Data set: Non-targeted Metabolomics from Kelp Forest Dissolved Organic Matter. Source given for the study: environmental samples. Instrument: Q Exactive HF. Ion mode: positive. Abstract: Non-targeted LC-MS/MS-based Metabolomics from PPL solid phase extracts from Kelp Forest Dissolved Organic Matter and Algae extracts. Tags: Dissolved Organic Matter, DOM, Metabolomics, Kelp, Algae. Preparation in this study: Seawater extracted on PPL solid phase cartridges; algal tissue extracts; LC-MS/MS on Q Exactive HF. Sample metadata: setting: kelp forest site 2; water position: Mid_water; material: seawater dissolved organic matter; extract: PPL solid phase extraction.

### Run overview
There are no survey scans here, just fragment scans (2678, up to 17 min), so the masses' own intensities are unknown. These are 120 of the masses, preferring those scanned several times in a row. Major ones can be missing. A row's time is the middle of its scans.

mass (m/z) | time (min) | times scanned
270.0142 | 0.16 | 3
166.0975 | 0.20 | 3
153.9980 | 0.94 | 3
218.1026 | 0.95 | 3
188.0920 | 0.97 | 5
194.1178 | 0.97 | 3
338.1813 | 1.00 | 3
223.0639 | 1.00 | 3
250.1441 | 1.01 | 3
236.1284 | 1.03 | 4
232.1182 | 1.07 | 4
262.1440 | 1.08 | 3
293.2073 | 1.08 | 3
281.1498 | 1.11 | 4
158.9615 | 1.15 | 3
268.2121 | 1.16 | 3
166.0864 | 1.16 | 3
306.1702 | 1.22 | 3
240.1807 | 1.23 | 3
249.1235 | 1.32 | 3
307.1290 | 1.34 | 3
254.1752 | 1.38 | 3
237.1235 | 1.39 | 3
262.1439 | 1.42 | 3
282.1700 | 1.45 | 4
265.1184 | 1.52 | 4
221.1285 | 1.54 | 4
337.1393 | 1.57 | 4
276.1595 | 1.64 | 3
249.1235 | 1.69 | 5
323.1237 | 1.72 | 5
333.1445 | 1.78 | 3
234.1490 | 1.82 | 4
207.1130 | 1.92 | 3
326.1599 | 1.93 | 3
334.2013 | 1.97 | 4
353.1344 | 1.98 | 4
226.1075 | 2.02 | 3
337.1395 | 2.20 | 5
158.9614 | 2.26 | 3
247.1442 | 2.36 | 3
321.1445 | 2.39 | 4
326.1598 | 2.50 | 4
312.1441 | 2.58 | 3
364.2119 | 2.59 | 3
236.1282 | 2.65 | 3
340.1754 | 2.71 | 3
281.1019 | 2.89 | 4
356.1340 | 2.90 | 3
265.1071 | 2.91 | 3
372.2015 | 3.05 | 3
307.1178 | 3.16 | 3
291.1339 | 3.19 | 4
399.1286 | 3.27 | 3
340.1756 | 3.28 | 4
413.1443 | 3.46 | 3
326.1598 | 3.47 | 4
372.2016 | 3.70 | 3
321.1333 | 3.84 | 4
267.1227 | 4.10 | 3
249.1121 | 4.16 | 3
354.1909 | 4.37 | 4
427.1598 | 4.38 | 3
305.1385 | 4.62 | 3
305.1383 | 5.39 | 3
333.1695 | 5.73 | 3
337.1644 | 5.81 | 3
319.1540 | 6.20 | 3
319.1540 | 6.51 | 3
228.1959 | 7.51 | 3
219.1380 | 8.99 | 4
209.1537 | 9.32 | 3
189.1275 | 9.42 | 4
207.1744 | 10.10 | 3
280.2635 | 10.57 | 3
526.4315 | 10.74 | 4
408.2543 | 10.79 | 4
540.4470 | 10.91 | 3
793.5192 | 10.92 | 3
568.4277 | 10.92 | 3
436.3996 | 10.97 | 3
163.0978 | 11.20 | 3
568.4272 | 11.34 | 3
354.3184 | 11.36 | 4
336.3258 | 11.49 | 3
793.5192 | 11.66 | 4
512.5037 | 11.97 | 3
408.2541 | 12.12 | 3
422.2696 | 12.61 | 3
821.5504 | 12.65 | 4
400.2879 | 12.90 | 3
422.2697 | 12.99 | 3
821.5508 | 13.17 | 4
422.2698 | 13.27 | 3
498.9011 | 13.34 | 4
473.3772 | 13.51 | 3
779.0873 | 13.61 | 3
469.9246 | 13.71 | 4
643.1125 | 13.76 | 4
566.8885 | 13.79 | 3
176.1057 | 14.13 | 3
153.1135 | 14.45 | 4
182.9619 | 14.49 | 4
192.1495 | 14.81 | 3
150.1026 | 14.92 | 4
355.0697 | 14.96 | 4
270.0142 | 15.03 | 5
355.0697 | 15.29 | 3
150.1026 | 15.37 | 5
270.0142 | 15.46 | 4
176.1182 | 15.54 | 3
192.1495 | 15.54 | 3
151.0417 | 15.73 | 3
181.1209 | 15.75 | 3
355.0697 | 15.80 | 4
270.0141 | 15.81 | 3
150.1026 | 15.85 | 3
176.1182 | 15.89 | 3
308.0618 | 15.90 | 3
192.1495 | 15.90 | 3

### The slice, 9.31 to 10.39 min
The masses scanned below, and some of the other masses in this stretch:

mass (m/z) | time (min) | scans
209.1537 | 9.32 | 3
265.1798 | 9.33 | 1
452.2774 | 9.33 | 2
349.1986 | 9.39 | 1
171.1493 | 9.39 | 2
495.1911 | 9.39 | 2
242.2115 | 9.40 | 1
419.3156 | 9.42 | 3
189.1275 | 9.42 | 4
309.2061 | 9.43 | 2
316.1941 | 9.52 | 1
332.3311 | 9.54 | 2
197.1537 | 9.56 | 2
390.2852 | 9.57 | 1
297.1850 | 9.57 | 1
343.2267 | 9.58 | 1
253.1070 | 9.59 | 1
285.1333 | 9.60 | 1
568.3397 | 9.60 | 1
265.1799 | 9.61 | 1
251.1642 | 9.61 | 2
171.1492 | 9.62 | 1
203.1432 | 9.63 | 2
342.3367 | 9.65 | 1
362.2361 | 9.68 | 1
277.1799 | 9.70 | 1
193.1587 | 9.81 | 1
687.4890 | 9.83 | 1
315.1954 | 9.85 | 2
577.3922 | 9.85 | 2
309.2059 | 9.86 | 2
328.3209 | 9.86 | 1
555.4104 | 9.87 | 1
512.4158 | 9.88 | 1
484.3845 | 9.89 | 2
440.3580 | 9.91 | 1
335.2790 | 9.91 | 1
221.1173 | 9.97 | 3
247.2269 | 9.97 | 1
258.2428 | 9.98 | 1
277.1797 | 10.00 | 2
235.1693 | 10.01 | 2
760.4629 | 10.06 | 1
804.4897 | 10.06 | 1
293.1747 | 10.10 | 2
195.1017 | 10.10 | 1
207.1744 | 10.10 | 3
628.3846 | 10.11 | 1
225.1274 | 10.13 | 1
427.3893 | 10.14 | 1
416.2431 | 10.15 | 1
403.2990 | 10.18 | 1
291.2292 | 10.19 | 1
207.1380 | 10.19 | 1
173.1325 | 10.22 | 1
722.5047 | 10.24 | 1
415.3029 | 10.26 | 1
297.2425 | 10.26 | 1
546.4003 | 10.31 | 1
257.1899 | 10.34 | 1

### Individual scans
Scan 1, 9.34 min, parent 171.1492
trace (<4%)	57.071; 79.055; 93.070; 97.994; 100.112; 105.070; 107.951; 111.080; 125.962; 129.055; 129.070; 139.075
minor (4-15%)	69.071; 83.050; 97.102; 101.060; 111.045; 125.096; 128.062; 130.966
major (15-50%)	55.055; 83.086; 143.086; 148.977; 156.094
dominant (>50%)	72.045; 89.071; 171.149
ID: Tentatively 3-Cyclohexyl-1,1-dimethylurea, CN(C)C(=O)NC1CCCCC1 (C9H18N2O, [M+H]+).
Candidates for C9H18N2O [M+H]+, with the chance of each: 3-Cyclohexyl-1,1-dimethylurea, CN(C)C(=O)NC1CCCCC1: 0.54; something else: 0.46
Peak assignments: 55.055 C4H7+; 69.071 C5H9+; 72.045 C3H6NO+ loss of C6H13N; 83.050 C5H7O+ loss of C4H12N2; 83.086 C6H11+ loss of C3H8N2O; 89.071 C3H9N2O+ loss of C6H10; 97.102 C7H13+ loss of C2H6N2O; 125.096 C8H13O+ loss of CH6N2; 171.149 C9H19N2O+ precursor

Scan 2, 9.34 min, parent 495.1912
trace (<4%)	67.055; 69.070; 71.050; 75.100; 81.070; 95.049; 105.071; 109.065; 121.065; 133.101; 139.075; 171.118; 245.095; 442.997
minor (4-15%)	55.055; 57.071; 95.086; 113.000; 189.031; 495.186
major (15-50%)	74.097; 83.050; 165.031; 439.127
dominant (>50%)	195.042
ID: Likely metal adduct ion. A better scan would help confirm this.

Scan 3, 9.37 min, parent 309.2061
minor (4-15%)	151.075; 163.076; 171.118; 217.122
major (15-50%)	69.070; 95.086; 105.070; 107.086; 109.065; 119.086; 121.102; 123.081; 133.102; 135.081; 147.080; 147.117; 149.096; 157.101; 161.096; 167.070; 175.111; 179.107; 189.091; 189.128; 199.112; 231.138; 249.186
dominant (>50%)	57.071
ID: C18H29O4+; most likely C18H28O4 as [M+H]+. No structure assigned.
Peak assignments: 57.071 C4H9+; 69.070 C5H9+; 95.086 C7H11+; 105.070 C8H9+; 107.086 C8H11+; 109.065 C7H9O+; 119.086 C9H11+; 121.102 C9H13+; 123.081 C8H11O+; 133.102 C10H13+; 135.081 C9H11O+; 147.080 C10H11O+; 147.117 C11H15+; 149.096 C10H13O+; 151.075 C9H11O2+; 157.101 C12H13+; 161.096 C11H13O+; 163.076 C10H11O2+; 167.070 C9H11O3+; 175.111 C12H15O+; 179.107 C11H15O2+; 189.128 C13H17O+; 231.138 C15H19O2+; 249.186 C16H25O2+ loss of C2H4O2

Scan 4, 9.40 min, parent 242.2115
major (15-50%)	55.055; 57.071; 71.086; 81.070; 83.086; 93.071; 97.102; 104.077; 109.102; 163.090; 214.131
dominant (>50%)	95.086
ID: C14H28NO2+; most likely C14H24O2 as [M+NH4]+. No structure assigned. Class: Fatty Acyls.
Peak assignments: 55.055 C4H7+; 57.071 C4H9+; 71.086 C5H11+; 81.070 C6H9+; 83.086 C6H11+; 93.071 C7H9+; 95.086 C7H11+; 97.102 C7H13+; 109.102 C8H13+

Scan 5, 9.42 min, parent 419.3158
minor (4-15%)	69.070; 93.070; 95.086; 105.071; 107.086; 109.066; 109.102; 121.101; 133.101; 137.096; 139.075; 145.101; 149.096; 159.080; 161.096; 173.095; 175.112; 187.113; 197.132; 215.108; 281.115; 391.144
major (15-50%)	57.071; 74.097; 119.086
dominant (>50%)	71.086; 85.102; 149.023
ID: Tentatively Diisononyl phthalate, CC(C)CCCCCCOC(=O)c1ccccc1C(=O)OCCCCCCC(C)C or a related isomer (C26H42O4, [M+H]+). Class: Benzene and substituted derivatives.
Peak assignments: 57.071 C4H9+; 69.070 C5H9+; 71.086 C5H11+; 85.102 C6H13+; 93.070 C7H9+; 95.086 C7H11+; 105.071 C8H9+; 107.086 C8H11+; 109.066 C7H9O+; 109.102 C8H13+; 119.086 C9H11+; 121.101 C9H13+; 133.101 C10H13+; 137.096 C9H13O+; 139.075 C8H11O2+; 145.101 C11H13+; 149.023 C8H5O3+; 149.096 C10H13O+; 161.096 C11H13O+; 175.112 C12H15O+; 187.113 C13H15O+; 197.132 C15H17+; 215.108 C14H15O2+

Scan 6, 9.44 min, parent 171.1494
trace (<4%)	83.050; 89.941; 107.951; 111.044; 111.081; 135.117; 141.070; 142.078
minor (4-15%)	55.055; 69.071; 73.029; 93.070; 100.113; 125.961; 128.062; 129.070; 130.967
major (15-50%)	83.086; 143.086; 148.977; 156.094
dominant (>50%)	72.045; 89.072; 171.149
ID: Tentatively 3-Cyclohexyl-1,1-dimethylurea, CN(C)C(=O)NC1CCCCC1 (C9H18N2O, [M+H]+).
Candidates for C9H18N2O [M+H]+, with the chance of each: 3-Cyclohexyl-1,1-dimethylurea, CN(C)C(=O)NC1CCCCC1: 0.54; something else: 0.46
Peak assignments: 55.055 C4H7+; 69.071 C5H9+; 72.045 C3H6NO+ loss of C6H13N; 83.086 C6H11+ loss of C3H8N2O; 89.072 C3H9N2O+ loss of C6H10; 93.070 C7H9+; 100.113 C6H14N+ loss of C3H5NO; 171.149 C9H19N2O+ precursor

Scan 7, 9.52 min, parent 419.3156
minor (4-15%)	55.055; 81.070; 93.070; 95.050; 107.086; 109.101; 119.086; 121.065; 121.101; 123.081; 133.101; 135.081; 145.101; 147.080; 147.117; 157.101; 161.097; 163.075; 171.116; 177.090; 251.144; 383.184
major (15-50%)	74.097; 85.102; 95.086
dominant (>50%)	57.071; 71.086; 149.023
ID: C26H43O4+; most likely C26H42O4 as [M+H]+. No structure assigned.
Peak assignments: 55.055 C4H7+; 57.071 C4H9+; 71.086 C5H11+; 81.070 C6H9+; 85.102 C6H13+; 93.070 C7H9+; 95.050 C6H7O+; 95.086 C7H11+; 107.086 C8H11+; 109.101 C8H13+; 119.086 C9H11+; 121.065 C8H9O+; 121.101 C9H13+; 123.081 C8H11O+; 133.101 C10H13+; 135.081 C9H11O+; 145.101 C11H13+; 147.080 C10H11O+; 147.117 C11H15+; 149.023 C8H5O3+; 157.101 C12H13+; 161.097 C11H13O+; 171.116 C13H15+

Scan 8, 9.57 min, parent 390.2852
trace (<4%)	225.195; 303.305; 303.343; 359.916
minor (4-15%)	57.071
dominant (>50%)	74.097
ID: Tentative composition C20H40NO6+.
Peak assignments: 57.071 C4H9+; 74.097 C4H12N+

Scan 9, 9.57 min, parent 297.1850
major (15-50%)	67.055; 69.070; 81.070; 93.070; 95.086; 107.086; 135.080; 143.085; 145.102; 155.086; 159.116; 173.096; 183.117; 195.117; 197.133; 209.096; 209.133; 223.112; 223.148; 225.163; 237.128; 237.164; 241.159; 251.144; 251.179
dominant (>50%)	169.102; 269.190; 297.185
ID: The ion is C20H25O2+.
Peak assignments: 67.055 C5H7+; 69.070 C5H9+; 81.070 C6H9+; 93.070 C7H9+; 95.086 C7H11+; 107.086 C8H11+; 135.080 C9H11O+; 143.085 C11H11+; 145.102 C11H13+; 155.086 C12H11+; 159.116 C12H15+; 169.102 C13H13+; 173.096 C12H13O+; 183.117 C14H15+; 195.117 C15H15+; 197.133 C15H17+; 209.096 C15H13O+ loss of C5H12O; 209.133 C16H17+ loss of C4H8O2; 223.112 C16H15O+ loss of C4H10O; 223.148 C17H19+ loss of C3H6O2; 225.163 C17H21+ loss of C3H4O2; 237.128 C17H17O+ loss of C3H8O; 237.164 C18H21+ loss of C2H4O2; 241.159 C17H21O+ loss of C3H4O; 251.144 C18H19O+ loss of C2H6O; 251.179 C19H23+ loss of CH2O2; 269.190 C19H25O+ loss of CO; 297.185 C20H25O2+ precursor

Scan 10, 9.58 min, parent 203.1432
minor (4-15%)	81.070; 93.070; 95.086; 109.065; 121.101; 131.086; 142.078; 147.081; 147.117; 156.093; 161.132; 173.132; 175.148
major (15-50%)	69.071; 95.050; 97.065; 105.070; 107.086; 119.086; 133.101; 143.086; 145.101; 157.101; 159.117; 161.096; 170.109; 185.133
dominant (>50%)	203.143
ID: The ion is C14H19O+.
Peak assignments: 69.071 C5H9+; 81.070 C6H9+; 93.070 C7H9+; 95.050 C6H7O+; 95.086 C7H11+; 97.065 C6H9O+; 105.070 C8H9+ loss of C6H10O; 107.086 C8H11+ loss of C6H8O; 109.065 C7H9O+ loss of C7H10; 119.086 C9H11+ loss of C5H8O; 121.101 C9H13+ loss of C5H6O; 131.086 C10H11+ loss of C4H8O; 133.101 C10H13+ loss of C4H6O; 142.078 C11H10+•; 143.086 C11H11+ loss of C3H8O; 145.101 C11H13+ loss of C3H6O; 147.081 C10H11O+ loss of C4H8; 147.117 C11H15+ loss of C3H4O; 156.093 C12H12+•; 157.101 C12H13+ loss of C2H6O; 159.117 C12H15+ loss of C2H4O; 161.096 C11H13O+ loss of C3H6; 161.132 C12H17+ loss of C2H2O; 170.109 C13H14+•; 173.132 C13H17+ loss of CH2O; 175.148 C13H19+ loss of CO; 185.133 C14H17+ loss of H2O; 203.143 C14H19O+ precursor

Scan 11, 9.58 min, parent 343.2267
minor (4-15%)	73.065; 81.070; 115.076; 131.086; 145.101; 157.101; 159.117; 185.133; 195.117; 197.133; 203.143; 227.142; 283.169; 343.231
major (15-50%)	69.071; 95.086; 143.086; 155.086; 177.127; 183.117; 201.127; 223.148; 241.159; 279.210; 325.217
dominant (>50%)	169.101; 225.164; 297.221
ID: The ion is C22H31O3+.
Peak assignments: 69.071 C5H9+; 73.065 C4H9O+; 81.070 C6H9+; 95.086 C7H11+; 115.076 C6H11O2+; 131.086 C10H11+; 143.086 C11H11+; 145.101 C11H13+; 155.086 C12H11+; 157.101 C12H13+; 159.117 C12H15+; 169.101 C13H13+; 177.127 C12H17O+; 183.117 C14H15+; 185.133 C14H17+; 195.117 C15H15+; 197.133 C15H17+; 201.127 C14H17O+; 203.143 C14H19O+; 223.148 C17H19+; 225.164 C17H21+; 241.159 C17H21O+; 283.169 C19H23O2+ loss of C3H8O; 297.221 C21H29O+ loss of CH2O2; 325.217 C22H29O2+ loss of H2O; 343.231 C22H31O3+ precursor

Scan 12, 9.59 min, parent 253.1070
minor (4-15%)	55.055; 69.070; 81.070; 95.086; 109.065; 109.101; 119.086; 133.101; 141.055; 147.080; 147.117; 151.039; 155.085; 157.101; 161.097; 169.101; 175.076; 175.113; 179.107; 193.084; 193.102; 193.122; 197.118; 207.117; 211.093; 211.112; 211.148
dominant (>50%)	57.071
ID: The ion is C13H17O5+.
Peak assignments: 55.055 C4H7+; 57.071 C4H9+; 69.070 C5H9+; 81.070 C6H9+; 95.086 C7H11+; 109.065 C7H9O+; 109.101 C8H13+; 119.086 C9H11+; 133.101 C10H13+; 141.055 C7H9O3+; 147.080 C10H11O+; 147.117 C11H15+; 151.039 C8H7O3+; 155.085 C12H11+; 157.101 C12H13+ loss of CH4O5; 161.097 C11H13O+ loss of C2H4O4; 175.076 C11H11O2+ loss of C2H6O3; 175.113 C12H15O+ loss of CH2O4; 179.107 C11H15O2+ loss of C2H2O3; 197.118 C11H17O3+ loss of C2O2

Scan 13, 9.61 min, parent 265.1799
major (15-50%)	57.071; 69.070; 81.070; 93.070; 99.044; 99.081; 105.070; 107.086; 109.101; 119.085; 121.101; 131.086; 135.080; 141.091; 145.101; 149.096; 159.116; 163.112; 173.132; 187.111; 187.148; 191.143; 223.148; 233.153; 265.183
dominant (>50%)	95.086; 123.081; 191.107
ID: The ion is C16H25O3+.
Peak assignments: 57.071 C4H9+; 69.070 C5H9+; 81.070 C6H9+; 93.070 C7H9+; 95.086 C7H11+; 99.044 C5H7O2+; 99.081 C6H11O+; 105.070 C8H9+; 107.086 C8H11+; 109.101 C8H13+; 119.085 C9H11+; 121.101 C9H13+; 123.081 C8H11O+; 131.086 C10H11+; 135.080 C9H11O+; 141.091 C8H13O2+; 145.101 C11H13+; 149.096 C10H13O+; 163.112 C11H15O+; 173.132 C13H17+ loss of C3H8O3; 187.111 C13H15O+; 187.148 C14H19+ loss of C2H6O3; 191.107 C12H15O2+ loss of C4H10O; 191.143 C13H19O+ loss of C3H6O2; 265.183 C16H25O3+ precursor

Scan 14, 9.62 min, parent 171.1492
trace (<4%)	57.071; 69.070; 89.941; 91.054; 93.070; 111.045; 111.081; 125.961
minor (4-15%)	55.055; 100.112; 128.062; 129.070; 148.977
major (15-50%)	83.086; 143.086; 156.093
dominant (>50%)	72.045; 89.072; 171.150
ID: Tentatively 3-Cyclohexyl-1,1-dimethylurea, CN(C)C(=O)NC1CCCCC1 (C9H18N2O, [M+H]+).
Candidates for C9H18N2O [M+H]+, with the chance of each: 3-Cyclohexyl-1,1-dimethylurea, CN(C)C(=O)NC1CCCCC1: 0.54; something else: 0.46
Peak assignments: 55.055 C4H7+; 72.045 C3H6NO+ loss of C6H13N; 83.086 C6H11+ loss of C3H8N2O; 89.072 C3H9N2O+ loss of C6H10; 100.112 C6H14N+ loss of C3H5NO; 171.150 C9H19N2O+ precursor

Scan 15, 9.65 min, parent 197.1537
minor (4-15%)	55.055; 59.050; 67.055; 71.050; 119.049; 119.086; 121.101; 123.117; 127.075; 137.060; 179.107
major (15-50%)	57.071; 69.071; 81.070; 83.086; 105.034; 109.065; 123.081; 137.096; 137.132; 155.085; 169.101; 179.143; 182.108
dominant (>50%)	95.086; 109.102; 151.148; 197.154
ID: C12H21O2+; most likely C12H20O2 as [M+H]+. No structure assigned.
Peak assignments: 55.055 C4H7+; 57.071 C4H9+; 59.050 C3H7O+; 67.055 C5H7+; 69.071 C5H9+; 71.050 C4H7O+; 81.070 C6H9+; 83.086 C6H11+; 95.086 C7H11+; 109.065 C7H9O+ loss of C5H12O; 109.102 C8H13+ loss of C4H8O2; 119.086 C9H11+; 121.101 C9H13+ loss of C3H8O2; 123.081 C8H11O+ loss of C4H10O; 123.117 C9H15+ loss of C3H6O2; 127.075 C7H11O2+ loss of C5H10; 137.096 C9H13O+ loss of C3H8O; 137.132 C10H17+ loss of C2H4O2; 151.148 C11H19+ loss of CH2O2; 179.143 C12H19O+ loss of H2O; 197.154 C12H21O2+ precursor

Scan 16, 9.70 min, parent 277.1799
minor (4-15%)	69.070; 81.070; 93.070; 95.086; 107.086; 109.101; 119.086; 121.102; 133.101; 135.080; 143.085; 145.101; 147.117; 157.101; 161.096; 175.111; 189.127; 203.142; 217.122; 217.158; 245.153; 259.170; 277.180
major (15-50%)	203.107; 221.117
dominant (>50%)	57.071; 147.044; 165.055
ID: Tentatively 3,5-Di-tert-butyl-4-hydroxycinnamic acid, (E)-, CC(C)(C)c1cc(C=CC(=O)O)cc(C(C)(C)C)c1O (C17H24O3, [M+H]+). Class: Cinnamic acids and derivatives.
Candidates for C17H24O3 [M+H]+, with the chance of each: 3,5-Di-tert-butyl-4-hydroxycinnamic acid, (E)-, CC(C)(C)c1cc(C=CC(=O)O)cc(C(C)(C)C)c1O: 0.68; 6,8-ditert-butyl-2-hydroxy-2,3-dihydrochromen-4-one, CC(C)(C)c1cc2c(c(C(C)(C)C)c1)OC(O)CC2=O: 0.04; something else: 0.28
Peak assignments: 57.071 C4H9+; 69.070 C5H9+; 81.070 C6H9+; 93.070 C7H9+; 95.086 C7H11+; 107.086 C8H11+; 109.101 C8H13+; 119.086 C9H11+; 121.102 C9H13+; 133.101 C10H13+; 135.080 C9H11O+; 143.085 C11H11+; 145.101 C11H13+; 147.044 C9H7O2+; 147.117 C11H15+; 157.101 C12H13+; 161.096 C11H13O+; 165.055 C9H9O3+; 175.111 C12H15O+; 189.127 C13H17O+ loss of C4H8O2; 203.107 C13H15O2+ loss of C4H10O; 217.122 C14H17O2+ loss of C3H8O; 217.158 C15H21O+ loss of C2H4O2; 259.170 C17H23O2+ loss of H2O; 277.180 C17H25O3+ precursor

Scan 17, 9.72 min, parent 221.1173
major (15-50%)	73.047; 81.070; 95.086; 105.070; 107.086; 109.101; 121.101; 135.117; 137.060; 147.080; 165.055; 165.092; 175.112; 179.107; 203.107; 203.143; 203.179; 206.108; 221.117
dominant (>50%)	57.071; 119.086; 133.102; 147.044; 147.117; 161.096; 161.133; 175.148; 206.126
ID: C13H17O3+; most likely C13H16O3 as [M+H]+. No structure assigned.
Peak assignments: 57.071 C4H9+; 81.070 C6H9+; 95.086 C7H11+; 105.070 C8H9+; 107.086 C8H11+; 109.101 C8H13+; 119.086 C9H11+; 121.101 C9H13+; 133.102 C10H13+ loss of C3H4O3; 135.117 C10H15+ loss of C3H2O3; 137.060 C8H9O2+ loss of C5H8O; 147.044 C9H7O2+ loss of C4H10O; 147.080 C10H11O+ loss of C3H6O2; 147.117 C11H15+ loss of C2H2O3; 161.096 C11H13O+ loss of C2H4O2; 165.055 C9H9O3+ loss of C4H8; 165.092 C10H13O2+ loss of C3H4O; 175.112 C12H15O+ loss of CH2O2; 179.107 C11H15O2+ loss of C2H2O; 203.107 C13H15O2+ loss of H2O; 221.117 C13H17O3+ precursor

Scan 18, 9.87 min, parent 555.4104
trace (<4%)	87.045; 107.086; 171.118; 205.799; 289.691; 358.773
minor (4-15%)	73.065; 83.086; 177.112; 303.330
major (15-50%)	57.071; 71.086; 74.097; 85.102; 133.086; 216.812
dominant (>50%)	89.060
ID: Tentatively CCCCCCCCCCOCCOCCOCCOCCOCCOCCOCCOCCOCCO or a related isomer (C28H58O10, [M+H]+). Class: Organooxygen compounds.
Peak assignments: 57.071 C4H9+; 71.086 C5H11+; 73.065 C4H9O+; 83.086 C6H11+; 85.102 C6H13+; 89.060 C4H9O2+; 133.086 C6H13O3+; 177.112 C8H17O4+

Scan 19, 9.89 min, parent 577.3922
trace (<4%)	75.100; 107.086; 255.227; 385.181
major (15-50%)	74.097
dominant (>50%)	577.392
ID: Elutes with scan 18, and together they fit one molecule, C28H58O10, as [M+H]+ there and [M+Na]+ here. That would make the ion C28H58NaO10+.

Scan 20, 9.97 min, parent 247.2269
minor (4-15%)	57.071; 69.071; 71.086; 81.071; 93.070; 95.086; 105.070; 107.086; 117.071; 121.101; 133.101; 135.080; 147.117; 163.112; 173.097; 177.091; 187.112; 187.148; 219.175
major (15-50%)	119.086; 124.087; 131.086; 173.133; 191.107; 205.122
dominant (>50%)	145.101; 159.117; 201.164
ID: C14H31O3+; most likely C14H30O3 as [M+H]+. No structure assigned. Some main peaks are unassigned, so the spectrum may be mixed.

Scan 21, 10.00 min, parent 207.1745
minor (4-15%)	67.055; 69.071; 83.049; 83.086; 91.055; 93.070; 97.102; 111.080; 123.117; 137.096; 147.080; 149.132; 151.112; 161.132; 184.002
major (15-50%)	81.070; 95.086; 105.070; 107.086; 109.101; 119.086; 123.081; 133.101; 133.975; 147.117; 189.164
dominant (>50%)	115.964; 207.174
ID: C14H23O+; most likely C14H22O as [M+H]+. No structure assigned.
Peak assignments: 67.055 C5H7+; 69.071 C5H9+; 81.070 C6H9+; 83.049 C5H7O+; 83.086 C6H11+; 91.055 C7H7+; 93.070 C7H9+; 95.086 C7H11+; 97.102 C7H13+; 105.070 C8H9+; 107.086 C8H11+; 109.101 C8H13+ loss of C6H10O; 111.080 C7H11O+ loss of C7H12; 119.086 C9H11+ loss of C5H12O; 123.081 C8H11O+ loss of C6H12; 123.117 C9H15+ loss of C5H8O; 133.101 C10H13+ loss of C4H10O; 137.096 C9H13O+ loss of C5H10; 147.117 C11H15+ loss of C3H8O; 149.132 C11H17+ loss of C3H6O; 151.112 C10H15O+ loss of C4H8; 161.132 C12H17+ loss of C2H6O; 189.164 C14H21+ loss of H2O; 207.174 C14H23O+ precursor

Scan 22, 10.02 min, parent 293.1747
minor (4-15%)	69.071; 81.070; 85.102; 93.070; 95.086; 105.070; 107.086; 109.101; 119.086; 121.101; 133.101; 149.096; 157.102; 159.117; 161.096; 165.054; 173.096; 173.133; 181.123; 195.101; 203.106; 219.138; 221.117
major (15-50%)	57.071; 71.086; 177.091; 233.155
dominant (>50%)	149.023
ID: C17H25O4+; most likely C17H24O4 as [M+H]+. No structure assigned.
Peak assignments: 57.071 C4H9+; 69.071 C5H9+; 71.086 C5H11+; 81.070 C6H9+; 85.102 C6H13+; 93.070 C7H9+; 95.086 C7H11+; 105.070 C8H9+; 107.086 C8H11+; 109.101 C8H13+; 119.086 C9H11+; 121.101 C9H13+; 133.101 C10H13+; 149.023 C8H5O3+; 149.096 C10H13O+; 157.102 C12H13+; 159.117 C12H15+; 161.096 C11H13O+; 165.054 C9H9O3+; 173.096 C12H13O+; 173.133 C13H17+; 177.091 C11H13O2+; 181.123 C11H17O2+; 219.138 C14H19O2+ loss of C3H6O2; 221.117 C13H17O3+ loss of C4H8O; 233.155 C15H21O2+ loss of C2H4O2

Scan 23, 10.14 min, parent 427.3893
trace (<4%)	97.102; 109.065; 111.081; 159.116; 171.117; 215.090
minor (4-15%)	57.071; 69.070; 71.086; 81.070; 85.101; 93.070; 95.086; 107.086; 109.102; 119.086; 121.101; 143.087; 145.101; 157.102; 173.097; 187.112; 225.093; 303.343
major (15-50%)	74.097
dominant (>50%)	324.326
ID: The ion is C25H51N2O3+.

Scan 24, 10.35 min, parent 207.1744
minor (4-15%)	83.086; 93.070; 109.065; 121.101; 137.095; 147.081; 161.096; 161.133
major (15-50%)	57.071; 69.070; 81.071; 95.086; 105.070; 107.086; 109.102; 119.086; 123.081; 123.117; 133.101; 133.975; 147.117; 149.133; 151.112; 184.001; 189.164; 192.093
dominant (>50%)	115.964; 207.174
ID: C14H23O+; most likely C14H22O as [M+H]+. No structure assigned.
Peak assignments: 57.071 C4H9+; 69.070 C5H9+; 81.071 C6H9+; 83.086 C6H11+; 93.070 C7H9+; 95.086 C7H11+; 105.070 C8H9+; 107.086 C8H11+; 109.065 C7H9O+ loss of C7H14; 109.102 C8H13+ loss of C6H10O; 119.086 C9H11+ loss of C5H12O; 121.101 C9H13+ loss of C5H10O; 123.081 C8H11O+ loss of C6H12; 123.117 C9H15+ loss of C5H8O; 133.101 C10H13+ loss of C4H10O; 137.095 C9H13O+ loss of C5H10; 147.117 C11H15+ loss of C3H8O; 149.133 C11H17+ loss of C3H6O; 151.112 C10H15O+ loss of C4H8; 161.133 C12H17+ loss of C2H6O; 189.164 C14H21+ loss of H2O; 207.174 C14H23O+ precursor

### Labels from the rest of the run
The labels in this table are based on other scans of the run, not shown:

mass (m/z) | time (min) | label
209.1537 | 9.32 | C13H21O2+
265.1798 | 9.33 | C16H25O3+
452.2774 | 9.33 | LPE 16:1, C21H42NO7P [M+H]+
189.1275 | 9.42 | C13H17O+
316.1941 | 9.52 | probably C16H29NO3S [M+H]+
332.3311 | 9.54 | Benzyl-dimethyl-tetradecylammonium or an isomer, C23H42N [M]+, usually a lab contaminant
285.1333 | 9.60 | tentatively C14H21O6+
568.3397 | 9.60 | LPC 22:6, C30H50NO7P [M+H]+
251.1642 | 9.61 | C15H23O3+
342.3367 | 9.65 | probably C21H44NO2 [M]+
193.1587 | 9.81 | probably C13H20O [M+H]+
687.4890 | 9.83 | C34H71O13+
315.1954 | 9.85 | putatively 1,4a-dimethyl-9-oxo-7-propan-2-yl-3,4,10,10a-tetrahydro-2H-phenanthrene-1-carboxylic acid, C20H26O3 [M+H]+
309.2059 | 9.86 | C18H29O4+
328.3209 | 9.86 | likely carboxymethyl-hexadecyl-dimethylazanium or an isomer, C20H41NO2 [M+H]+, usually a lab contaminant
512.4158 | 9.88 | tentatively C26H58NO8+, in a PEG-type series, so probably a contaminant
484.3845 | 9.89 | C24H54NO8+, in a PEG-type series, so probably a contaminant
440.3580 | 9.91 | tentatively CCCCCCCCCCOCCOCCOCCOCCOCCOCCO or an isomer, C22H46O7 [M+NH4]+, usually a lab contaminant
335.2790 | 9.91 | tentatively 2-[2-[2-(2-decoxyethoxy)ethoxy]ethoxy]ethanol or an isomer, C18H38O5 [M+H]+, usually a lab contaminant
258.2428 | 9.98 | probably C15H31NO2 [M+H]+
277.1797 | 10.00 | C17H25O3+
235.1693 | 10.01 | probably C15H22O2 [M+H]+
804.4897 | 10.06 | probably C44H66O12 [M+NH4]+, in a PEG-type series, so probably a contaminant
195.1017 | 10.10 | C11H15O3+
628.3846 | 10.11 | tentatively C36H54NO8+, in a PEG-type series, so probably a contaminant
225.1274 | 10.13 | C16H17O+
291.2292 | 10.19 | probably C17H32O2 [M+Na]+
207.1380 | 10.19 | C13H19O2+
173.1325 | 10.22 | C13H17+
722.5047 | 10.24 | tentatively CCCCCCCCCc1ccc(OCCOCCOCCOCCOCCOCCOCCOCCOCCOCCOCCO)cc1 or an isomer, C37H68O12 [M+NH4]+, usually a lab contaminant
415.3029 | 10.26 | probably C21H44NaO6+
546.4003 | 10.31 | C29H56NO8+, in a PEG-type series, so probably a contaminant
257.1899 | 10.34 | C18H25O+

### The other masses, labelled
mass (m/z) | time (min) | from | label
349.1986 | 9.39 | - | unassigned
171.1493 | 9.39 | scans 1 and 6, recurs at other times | tentatively 3-Cyclohexyl-1,1-dimethylurea, C9H18N2O [M+H]+ (perhaps background, or a peak's tail)
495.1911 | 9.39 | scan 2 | probably a metal adduct ion
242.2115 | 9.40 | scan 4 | probably C14H24O2 [M+NH4]+
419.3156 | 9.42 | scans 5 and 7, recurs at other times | tentatively Diisononyl phthalate or an isomer, C26H42O4 [M+H]+, usually a lab contaminant (perhaps background, or a peak's tail)
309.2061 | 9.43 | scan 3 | probably C18H28O4 [M+H]+
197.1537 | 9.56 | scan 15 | probably C12H20O2 [M+H]+
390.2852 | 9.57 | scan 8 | tentatively C20H40NO6+
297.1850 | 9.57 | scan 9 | C20H25O2+
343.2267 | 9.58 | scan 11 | C22H31O3+
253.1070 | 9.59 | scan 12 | C13H17O5+
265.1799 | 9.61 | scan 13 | C16H25O3+
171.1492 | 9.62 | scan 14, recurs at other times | tentatively 3-Cyclohexyl-1,1-dimethylurea, C9H18N2O [M+H]+ (perhaps background, or a peak's tail)
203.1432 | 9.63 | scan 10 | C14H19O+
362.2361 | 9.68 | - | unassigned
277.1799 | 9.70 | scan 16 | tentatively 3,5-Di-tert-butyl-4-hydroxycinnamic acid, (E)-, C17H24O3 [M+H]+, usually a lab contaminant
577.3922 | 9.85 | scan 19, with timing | probably [M+Na]+ of the molecule that gives 555.4104 (tentatively CCCCCCCCCCOCCOCCOCCOCCOCCOCCOCCOCCOCCO or an isomer), usually a lab contaminant
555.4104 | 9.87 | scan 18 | tentatively CCCCCCCCCCOCCOCCOCCOCCOCCOCCOCCOCCOCCO or an isomer, C28H58O10 [M+H]+, usually a lab contaminant
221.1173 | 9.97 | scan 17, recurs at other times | probably C13H16O3 [M+H]+ (perhaps background, or a peak's tail)
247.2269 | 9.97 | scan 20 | probably C14H30O3 [M+H]+ (the spectrum may be mixed)
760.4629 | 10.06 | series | likely a PEG-type polymer or detergent, one of a series 44.026 Da apart in neutral mass
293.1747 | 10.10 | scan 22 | probably C17H24O4 [M+H]+
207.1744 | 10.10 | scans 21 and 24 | probably C14H22O [M+H]+
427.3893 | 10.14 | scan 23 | probably C25H51N2O3+
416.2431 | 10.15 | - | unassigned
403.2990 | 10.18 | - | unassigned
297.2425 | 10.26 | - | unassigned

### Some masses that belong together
- At 9.87 min, 2 masses probably come from one molecule, tentatively CCCCCCCCCCOCCOCCOCCOCCOCCOCCOCCOCCOCCO or an isomer (C28H58O10), usually a lab contaminant: 555.4104 [M+H]+ and 577.3922 [M+Na]+.